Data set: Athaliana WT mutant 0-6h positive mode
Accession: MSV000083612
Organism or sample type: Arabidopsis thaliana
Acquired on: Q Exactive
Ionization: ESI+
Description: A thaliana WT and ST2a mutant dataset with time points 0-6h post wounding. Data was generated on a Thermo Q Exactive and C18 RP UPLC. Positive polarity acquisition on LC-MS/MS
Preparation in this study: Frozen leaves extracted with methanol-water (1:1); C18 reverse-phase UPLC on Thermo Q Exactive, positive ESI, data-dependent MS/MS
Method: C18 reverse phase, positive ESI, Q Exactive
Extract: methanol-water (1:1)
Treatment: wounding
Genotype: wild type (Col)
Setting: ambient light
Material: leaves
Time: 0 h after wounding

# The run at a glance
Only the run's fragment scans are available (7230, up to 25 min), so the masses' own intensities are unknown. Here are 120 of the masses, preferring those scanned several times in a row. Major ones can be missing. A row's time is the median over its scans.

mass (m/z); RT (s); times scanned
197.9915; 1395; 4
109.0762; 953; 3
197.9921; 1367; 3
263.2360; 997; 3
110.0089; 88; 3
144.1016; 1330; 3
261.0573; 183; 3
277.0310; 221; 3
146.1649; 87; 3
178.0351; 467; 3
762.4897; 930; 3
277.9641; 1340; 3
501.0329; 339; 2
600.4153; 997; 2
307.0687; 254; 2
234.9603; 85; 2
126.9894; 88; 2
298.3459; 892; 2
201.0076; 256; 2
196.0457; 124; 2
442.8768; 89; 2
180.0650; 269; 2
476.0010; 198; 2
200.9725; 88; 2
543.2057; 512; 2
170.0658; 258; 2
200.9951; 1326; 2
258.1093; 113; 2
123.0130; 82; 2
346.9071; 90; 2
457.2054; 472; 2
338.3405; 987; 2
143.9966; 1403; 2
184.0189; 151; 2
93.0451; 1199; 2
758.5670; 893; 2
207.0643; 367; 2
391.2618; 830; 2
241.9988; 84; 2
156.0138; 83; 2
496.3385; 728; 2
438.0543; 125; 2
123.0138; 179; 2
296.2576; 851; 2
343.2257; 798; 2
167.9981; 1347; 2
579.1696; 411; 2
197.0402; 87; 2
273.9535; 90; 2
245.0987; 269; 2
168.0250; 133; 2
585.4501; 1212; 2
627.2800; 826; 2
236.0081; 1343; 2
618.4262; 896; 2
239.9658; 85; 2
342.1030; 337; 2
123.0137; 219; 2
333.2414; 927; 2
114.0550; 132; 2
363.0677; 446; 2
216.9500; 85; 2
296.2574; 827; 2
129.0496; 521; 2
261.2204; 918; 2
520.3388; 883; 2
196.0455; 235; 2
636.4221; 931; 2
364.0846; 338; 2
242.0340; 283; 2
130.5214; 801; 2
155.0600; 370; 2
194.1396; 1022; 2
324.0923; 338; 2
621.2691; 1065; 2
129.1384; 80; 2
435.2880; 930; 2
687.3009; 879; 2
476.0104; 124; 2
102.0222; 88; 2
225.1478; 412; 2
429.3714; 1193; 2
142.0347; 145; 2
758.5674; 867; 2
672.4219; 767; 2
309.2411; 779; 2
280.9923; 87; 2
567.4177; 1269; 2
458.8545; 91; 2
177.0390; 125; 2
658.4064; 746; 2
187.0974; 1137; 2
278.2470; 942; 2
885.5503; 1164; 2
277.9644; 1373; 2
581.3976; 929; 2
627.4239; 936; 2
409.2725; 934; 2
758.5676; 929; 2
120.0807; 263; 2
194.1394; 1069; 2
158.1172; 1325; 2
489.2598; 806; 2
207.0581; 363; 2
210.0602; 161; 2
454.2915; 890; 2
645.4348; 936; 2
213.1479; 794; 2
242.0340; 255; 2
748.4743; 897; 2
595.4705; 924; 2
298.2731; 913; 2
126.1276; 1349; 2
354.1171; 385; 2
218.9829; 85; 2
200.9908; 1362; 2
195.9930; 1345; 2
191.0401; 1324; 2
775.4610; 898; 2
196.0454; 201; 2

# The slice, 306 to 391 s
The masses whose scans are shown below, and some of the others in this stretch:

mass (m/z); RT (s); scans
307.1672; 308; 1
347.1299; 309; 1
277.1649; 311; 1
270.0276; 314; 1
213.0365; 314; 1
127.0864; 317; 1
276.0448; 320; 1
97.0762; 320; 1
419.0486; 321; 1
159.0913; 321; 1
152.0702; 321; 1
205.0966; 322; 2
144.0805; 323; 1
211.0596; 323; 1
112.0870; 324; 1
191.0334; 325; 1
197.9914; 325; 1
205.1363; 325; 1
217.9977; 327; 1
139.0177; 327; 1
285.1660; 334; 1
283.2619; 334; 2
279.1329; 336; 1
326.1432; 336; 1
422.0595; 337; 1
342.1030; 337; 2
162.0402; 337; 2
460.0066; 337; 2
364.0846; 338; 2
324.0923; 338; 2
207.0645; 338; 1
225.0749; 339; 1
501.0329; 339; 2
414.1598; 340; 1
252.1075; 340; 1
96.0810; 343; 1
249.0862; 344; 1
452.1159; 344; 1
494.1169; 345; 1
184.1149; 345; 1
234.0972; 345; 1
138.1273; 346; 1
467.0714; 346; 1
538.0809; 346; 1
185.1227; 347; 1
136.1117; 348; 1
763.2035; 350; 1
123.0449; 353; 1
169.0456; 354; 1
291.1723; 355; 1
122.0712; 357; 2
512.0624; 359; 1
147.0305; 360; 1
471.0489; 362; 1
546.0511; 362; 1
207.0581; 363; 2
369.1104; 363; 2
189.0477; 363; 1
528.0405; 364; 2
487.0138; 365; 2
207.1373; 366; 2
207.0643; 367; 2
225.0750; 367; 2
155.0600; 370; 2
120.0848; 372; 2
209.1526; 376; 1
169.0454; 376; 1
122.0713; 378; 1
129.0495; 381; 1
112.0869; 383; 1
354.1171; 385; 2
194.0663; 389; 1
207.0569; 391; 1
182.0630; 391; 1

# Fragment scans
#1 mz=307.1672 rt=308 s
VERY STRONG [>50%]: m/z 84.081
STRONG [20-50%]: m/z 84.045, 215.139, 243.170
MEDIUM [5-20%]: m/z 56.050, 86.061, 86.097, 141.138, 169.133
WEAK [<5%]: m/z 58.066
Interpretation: Formula candidates: C13H27N2O4S+ 0.31. Small ions: 141.138 C8H17N2+, 86.097 C5H12N+, 86.061 C4H8NO+, 84.081 C5H10N+, 84.045 C4H6NO+, 56.050 C3H6N+. Possible markers: 84.081 (lysine or pipecolate immonium), 84.045 (glutamate or glutamine fragment).

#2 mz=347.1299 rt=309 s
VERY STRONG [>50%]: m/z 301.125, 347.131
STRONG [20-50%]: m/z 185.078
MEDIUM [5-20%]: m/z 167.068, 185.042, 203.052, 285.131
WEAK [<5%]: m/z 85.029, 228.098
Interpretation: Ion C13H24NaO9+, likely [M+Na]+ of C13H24O9; structure open. Estimated probability 0.97.
Assigned peaks: 85.029 = C4H5O2+; 167.068 = C7H12NaO3+; 185.042 = C6H10NaO5+; 185.078 = C7H14NaO4+; 203.052 = C6H12NaO6+; 285.131 = C12H22NaO6+; 347.131 = C13H24NaO9+ (precursor)
Possible structures for C13H24O9 [M+Na]+ (probability): O=C(O)C(O)CCCCCOC1OC(CO)C(O)C(O)C1O (in silico): 0.11; other: 0.89

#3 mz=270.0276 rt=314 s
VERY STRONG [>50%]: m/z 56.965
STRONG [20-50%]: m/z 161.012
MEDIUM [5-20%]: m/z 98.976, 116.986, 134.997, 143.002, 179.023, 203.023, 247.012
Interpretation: Reads as calcium adduct ion (CaC9H12NO6+). Estimated probability 0.91.

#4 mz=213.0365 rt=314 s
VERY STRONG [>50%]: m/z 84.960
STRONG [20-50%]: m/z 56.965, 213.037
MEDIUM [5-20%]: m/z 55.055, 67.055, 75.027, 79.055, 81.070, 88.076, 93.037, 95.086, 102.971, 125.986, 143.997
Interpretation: Ion formula probably C7H10NaO6+. Much of the strong signal is not assigned to this ion.

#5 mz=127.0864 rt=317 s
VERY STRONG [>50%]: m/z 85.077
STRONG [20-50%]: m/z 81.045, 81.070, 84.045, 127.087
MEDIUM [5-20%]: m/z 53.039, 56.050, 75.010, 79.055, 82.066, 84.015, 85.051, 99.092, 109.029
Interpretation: Ion C6H11N2O+, likely [M+H]+ of C6H10N2O; structure open. Estimated probability 0.79.
Assigned peaks: 53.039 = C4H5+; 56.050 = C3H6N+; 81.045 = C4H5N2+; 82.066 = C5H8N+; 84.045 = C4H6NO+; 85.077 = C4H9N2+; 99.092 = C5H11N2+; 127.087 = C6H11N2O+ (precursor)

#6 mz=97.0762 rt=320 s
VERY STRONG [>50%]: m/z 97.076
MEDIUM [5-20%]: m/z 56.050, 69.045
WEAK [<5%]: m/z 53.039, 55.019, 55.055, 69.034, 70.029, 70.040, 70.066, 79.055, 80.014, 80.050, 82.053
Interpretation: Ion formula probably C5H9N2+. Estimated probability 0.85.
Assigned peaks: 53.039 = C4H5+; 55.055 = C4H7+; 56.050 = C3H6N+; 69.045 = C3H5N2+; 70.066 = C4H8N+; 80.050 = C5H6N+; 97.076 = C5H9N2+ (precursor)

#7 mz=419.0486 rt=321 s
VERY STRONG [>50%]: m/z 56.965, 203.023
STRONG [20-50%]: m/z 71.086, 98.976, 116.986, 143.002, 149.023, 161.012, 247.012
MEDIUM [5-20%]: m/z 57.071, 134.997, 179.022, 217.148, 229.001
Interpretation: Small ions: 71.086 C5H11+, 57.071 C4H9+.

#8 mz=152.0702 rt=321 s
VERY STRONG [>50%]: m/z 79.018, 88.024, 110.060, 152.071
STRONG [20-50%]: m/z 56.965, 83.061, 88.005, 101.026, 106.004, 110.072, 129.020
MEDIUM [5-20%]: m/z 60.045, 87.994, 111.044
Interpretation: Ion C8H10NO2+, likely [M+H]+ of C8H9NO2; structure open. Estimated probability 0.77.
Assigned peaks: 60.045 = C2H6NO+; 79.018 = C5H3O+; 110.060 = C6H8NO+; 111.044 = C6H7O2+; 152.071 = C8H10NO2+ (precursor)
Possible structures for C8H9NO2 [M+H]+ (probability): Acetaminophen, CC(=O)Nc1ccc(O)cc1: 0.24; other: 0.76

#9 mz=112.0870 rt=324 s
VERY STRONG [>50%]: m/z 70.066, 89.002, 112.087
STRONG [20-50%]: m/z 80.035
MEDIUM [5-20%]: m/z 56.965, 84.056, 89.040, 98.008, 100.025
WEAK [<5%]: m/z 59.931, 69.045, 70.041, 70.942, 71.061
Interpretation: Ion formula probably C5H10N3+. Possibly formed in the source.

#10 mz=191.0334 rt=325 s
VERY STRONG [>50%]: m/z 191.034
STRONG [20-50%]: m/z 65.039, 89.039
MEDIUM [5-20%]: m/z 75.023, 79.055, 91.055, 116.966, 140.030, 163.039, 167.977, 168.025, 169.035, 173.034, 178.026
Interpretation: Ion C10H7O4+, likely [M+H]+ of C10H6O4; structure open.

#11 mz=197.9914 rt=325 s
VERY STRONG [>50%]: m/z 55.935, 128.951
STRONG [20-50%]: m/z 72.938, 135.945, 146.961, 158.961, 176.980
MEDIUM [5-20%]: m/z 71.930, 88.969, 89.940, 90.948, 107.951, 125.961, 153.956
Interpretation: Reads as inorganic or metal-containing ion. Estimated probability 0.80.

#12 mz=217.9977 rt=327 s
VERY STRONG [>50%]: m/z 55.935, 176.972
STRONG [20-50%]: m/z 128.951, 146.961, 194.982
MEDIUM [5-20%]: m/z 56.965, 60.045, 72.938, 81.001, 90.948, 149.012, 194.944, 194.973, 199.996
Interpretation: Reads as inorganic or metal-containing ion. Estimated probability 0.80.

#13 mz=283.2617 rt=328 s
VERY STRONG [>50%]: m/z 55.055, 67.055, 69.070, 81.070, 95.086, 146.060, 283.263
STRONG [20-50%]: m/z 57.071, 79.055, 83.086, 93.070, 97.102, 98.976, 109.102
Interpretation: Ion C18H35O2+, likely [M+H]+ of C18H34O2; structure open. Estimated probability 0.78.
Assigned peaks: 55.055 = C4H7+; 57.071 = C4H9+; 67.055 = C5H7+; 69.070 = C5H9+; 79.055 = C6H7+; 81.070 = C6H9+; 83.086 = C6H11+; 93.070 = C7H9+; 95.086 = C7H11+; 97.102 = C7H13+; 109.102 = C8H13+; 283.263 = C18H35O2+ (precursor)

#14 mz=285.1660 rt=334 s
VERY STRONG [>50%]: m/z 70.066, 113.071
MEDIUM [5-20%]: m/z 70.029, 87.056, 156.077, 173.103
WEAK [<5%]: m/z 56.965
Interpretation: Formula candidates: C11H21N6O3+ 0.31. Small ions: 173.103 C6H13N4O2+, 156.077 C6H10N3O2+, 70.066 C4H8N+, 70.029 C3H4NO+. Possible markers: 70.066 (proline immonium).

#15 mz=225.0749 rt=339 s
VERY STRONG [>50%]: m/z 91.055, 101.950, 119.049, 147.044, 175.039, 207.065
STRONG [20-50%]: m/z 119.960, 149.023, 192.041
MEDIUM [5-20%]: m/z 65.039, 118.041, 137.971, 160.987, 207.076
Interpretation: [M+H]+ of C11H12O5, probably Sinapic acid, COc1cc(C=CC(=O)O)cc(OC)c1O. Estimated probability 0.77. Class: Cinnamic acids and derivatives.
Assigned peaks: 65.039 = C5H5+; 91.055 = C7H7+ benzyl/tropylium; 118.041 = C8H6O+•; 119.049 = C8H7O+; 147.044 = C9H7O2+ coumaroyl acylium; 149.023 = C8H5O3+; 175.039 = C10H7O3+; 207.065 = C11H11O4+
Possible structures for C11H12O5 [M+H]+ (probability): Sinapic acid, COc1cc(C=CC(=O)O)cc(OC)c1O: 0.77; 3-(4-hydroxy-2,5-dimethoxyphenyl)prop-2-enoic acid, COc1cc(C=CC(=O)O)c(OC)cc1O: 0.03; other: 0.20

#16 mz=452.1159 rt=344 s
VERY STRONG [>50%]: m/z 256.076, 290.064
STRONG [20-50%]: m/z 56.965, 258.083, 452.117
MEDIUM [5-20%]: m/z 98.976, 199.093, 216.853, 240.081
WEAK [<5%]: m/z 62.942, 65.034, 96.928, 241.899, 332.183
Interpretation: Ion formula probably C16H31KNO7S2+. Another ion of the same compound would help confirm this.

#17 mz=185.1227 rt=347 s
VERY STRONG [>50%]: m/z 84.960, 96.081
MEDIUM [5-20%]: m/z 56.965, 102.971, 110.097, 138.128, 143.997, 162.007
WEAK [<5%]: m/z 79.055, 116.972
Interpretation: Small ions: 138.128 C9H16N+, 110.097 C7H12N+.

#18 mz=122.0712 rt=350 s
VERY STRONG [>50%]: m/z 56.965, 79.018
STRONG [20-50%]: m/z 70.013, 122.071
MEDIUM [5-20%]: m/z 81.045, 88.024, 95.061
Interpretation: Ion formula probably C6H8N3+. The call may need more than this one scan. Much of the strong signal is not assigned to this ion.

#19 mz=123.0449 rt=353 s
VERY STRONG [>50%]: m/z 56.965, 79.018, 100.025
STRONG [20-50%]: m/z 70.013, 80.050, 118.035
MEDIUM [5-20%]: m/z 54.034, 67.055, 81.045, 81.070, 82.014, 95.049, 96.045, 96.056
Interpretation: Precursor loses CO to 95.049. Small ions: 95.049 C6H7O+, 81.045 C4H5N2+, 79.018 C5H3O+, 67.055 C5H7+, 54.034 C3H4N+.

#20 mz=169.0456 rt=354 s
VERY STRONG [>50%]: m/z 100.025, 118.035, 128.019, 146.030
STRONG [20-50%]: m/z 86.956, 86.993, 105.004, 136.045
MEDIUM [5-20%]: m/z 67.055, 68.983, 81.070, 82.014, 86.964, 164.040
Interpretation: Reads as magnesium adduct ion (MgC5H9N2O3+). Estimated probability 0.85.

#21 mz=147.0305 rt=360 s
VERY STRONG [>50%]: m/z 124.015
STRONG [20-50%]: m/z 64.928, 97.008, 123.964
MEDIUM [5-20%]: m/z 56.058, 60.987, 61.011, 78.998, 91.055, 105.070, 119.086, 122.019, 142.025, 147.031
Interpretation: Not annotated.

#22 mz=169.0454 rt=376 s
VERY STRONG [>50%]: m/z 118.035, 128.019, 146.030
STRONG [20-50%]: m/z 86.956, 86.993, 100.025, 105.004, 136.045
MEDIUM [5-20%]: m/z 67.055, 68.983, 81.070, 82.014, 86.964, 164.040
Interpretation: Reads as magnesium adduct ion (MgC5H9N2O3+). Estimated probability 0.85.

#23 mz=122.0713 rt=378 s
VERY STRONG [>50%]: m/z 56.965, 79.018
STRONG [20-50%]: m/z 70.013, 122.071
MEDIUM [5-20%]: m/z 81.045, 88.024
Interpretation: Ion formula probably C6H8N3+. The call may need more than this one scan. Much of the strong signal is not assigned to this ion.

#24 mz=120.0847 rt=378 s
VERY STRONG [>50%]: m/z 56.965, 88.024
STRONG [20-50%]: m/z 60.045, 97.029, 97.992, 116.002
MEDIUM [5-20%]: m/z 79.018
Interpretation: Not annotated.

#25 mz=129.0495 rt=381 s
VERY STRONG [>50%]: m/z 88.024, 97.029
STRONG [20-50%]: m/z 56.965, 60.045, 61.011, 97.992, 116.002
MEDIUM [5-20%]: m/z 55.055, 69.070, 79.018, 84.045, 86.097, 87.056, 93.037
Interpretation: Small ions: 69.070 C5H9+, 55.055 C4H7+.

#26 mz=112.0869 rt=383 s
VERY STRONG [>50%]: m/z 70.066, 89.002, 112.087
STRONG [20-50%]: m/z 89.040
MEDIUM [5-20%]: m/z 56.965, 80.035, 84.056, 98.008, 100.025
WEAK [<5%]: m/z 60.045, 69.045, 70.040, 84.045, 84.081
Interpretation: The ion is C5H10N3+. Possibly formed in the source.

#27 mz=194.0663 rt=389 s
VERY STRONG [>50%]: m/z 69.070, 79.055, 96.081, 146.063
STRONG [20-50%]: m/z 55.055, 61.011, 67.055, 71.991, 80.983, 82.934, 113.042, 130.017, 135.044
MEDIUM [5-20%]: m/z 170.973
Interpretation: Ion formula probably C7H16NOS2+. Estimated probability 0.57.
Assigned peaks: 55.055 = C4H7+; 61.011 = C2H5S+; 67.055 = C5H7+; 69.070 = C5H9+; 71.991 = C2H2NS+; 79.055 = C6H7+; 80.983 = CH5S2+; 96.081 = C6H10N+; 113.042 = C6H9S+; 146.063 = C6H12NOS+
Possible structures for C7H15NOS2 [M+H]+ (probability): N-hydroxy-6-methylsulfanylhexanethioamide, CSCCCCCC(=S)NO: 0.06; CSCCCCCC(=N)SO (in silico): 0.06; other: 0.88

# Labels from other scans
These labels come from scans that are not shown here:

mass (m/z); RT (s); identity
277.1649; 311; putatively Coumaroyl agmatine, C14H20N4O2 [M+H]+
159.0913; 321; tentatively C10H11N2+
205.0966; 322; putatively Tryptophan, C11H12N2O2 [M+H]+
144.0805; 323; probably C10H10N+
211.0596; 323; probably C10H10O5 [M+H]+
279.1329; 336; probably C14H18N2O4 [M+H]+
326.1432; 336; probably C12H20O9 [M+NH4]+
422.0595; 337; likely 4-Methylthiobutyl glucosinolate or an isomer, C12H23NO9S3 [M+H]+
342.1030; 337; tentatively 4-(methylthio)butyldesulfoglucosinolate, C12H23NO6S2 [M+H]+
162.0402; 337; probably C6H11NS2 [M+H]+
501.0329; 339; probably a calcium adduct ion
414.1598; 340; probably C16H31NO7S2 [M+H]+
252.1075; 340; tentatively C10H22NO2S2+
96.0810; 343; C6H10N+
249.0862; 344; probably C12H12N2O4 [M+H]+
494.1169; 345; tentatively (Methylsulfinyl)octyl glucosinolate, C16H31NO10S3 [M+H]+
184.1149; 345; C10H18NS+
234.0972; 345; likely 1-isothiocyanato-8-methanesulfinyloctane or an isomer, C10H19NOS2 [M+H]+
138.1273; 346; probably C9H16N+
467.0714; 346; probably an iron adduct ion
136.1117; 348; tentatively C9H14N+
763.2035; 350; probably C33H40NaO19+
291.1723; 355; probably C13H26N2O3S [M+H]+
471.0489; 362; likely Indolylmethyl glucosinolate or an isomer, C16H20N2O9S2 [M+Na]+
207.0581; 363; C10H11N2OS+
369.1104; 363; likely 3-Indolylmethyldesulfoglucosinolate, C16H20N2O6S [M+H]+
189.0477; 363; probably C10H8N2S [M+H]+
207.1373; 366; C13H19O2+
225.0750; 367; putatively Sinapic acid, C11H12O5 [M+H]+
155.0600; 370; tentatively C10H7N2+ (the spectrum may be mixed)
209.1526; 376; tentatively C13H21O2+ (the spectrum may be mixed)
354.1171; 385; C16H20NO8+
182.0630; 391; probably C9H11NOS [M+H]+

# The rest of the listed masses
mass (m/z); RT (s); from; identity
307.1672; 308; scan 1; unknown
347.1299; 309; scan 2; probably C13H24O9 [M+Na]+
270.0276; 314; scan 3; probably a calcium adduct ion
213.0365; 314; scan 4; tentatively C7H10NaO6+ (the spectrum may be mixed)
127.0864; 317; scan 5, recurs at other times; probably C6H10N2O [M+H]+ (perhaps background, or a peak's tail)
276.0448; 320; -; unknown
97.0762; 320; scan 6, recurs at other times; tentatively C5H9N2+ (perhaps background, or a peak's tail)
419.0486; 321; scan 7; unknown
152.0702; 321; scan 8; probably C8H9NO2 [M+H]+
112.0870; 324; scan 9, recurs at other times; tentatively C5H10N3+ (perhaps background, or a peak's tail)
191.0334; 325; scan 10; probably C10H6O4 [M+H]+
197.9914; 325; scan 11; probably an inorganic or metal-containing ion
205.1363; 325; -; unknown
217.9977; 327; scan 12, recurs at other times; probably an inorganic or metal-containing ion (perhaps background, or a peak's tail)
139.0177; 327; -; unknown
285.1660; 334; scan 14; unknown
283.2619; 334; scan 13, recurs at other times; probably C18H34O2 [M+H]+ (perhaps background, or a peak's tail)
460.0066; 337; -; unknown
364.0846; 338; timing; probably [M+Na]+ of the molecule that gives 342.1030 (tentatively 4-(methylthio)butyldesulfoglucosinolate)
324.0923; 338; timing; probably [M+H-H2O]+ of the molecule that gives 342.1030 (tentatively 4-(methylthio)butyldesulfoglucosinolate)
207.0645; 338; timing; probably [M+H-H2O]+ of the molecule that gives 225.0749 (likely Sinapic acid)
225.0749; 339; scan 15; likely Sinapic acid, C11H12O5 [M+H]+
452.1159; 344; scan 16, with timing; probably [M+K]+ of the molecule that gives 414.1598 (C16H31NO7S2)
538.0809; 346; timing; probably [M+2Na-H]+ of the molecule that gives 494.1169 (tentatively (Methylsulfinyl)octyl glucosinolate)
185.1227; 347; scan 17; unknown
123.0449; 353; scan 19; unknown
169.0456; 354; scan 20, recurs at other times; probably a magnesium adduct ion (perhaps background, or a peak's tail)
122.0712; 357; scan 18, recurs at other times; tentatively C6H8N3+ (the spectrum may be mixed) (perhaps background, or a peak's tail)
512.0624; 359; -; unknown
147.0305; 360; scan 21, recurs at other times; unknown (perhaps background, or a peak's tail)
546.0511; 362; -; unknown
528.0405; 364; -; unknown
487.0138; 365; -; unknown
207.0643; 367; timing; probably [M+H-H2O]+ of the molecule that gives 225.0750 (putatively Sinapic acid)
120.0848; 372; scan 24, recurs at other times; unknown (perhaps background, or a peak's tail)
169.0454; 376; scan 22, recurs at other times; probably a magnesium adduct ion (perhaps background, or a peak's tail)
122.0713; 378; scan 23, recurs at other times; tentatively C6H8N3+ (the spectrum may be mixed) (perhaps background, or a peak's tail)
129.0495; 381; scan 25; unknown
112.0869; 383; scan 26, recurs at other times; probably C5H10N3+ (perhaps background, or a peak's tail)
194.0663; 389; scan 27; tentatively C7H16NOS2+
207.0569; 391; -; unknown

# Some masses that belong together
- At 337 s, 3 masses probably come from one molecule, tentatively 4-(methylthio)butyldesulfoglucosinolate (C12H23NO6S2): 342.1030 [M+H]+, 364.0846 [M+Na]+ and 324.0923 [M+H-H2O]+.
- At 339 s, 2 masses probably come from one molecule, likely Sinapic acid (C11H12O5): 225.0749 [M+H]+ and 207.0645 [M+H-H2O]+.
- At 340 s, 2 masses probably come from one molecule, C16H31NO7S2: 414.1598 [M+H]+ and 452.1159 [M+K]+.
- At 345 s, 2 masses probably come from one molecule, tentatively (Methylsulfinyl)octyl glucosinolate (C16H31NO10S3): 494.1169 [M+H]+ and 538.0809 [M+2Na-H]+.
- At 367 s, 2 masses probably come from one molecule, putatively Sinapic acid (C11H12O5): 225.0750 [M+H]+ and 207.0643 [M+H-H2O]+.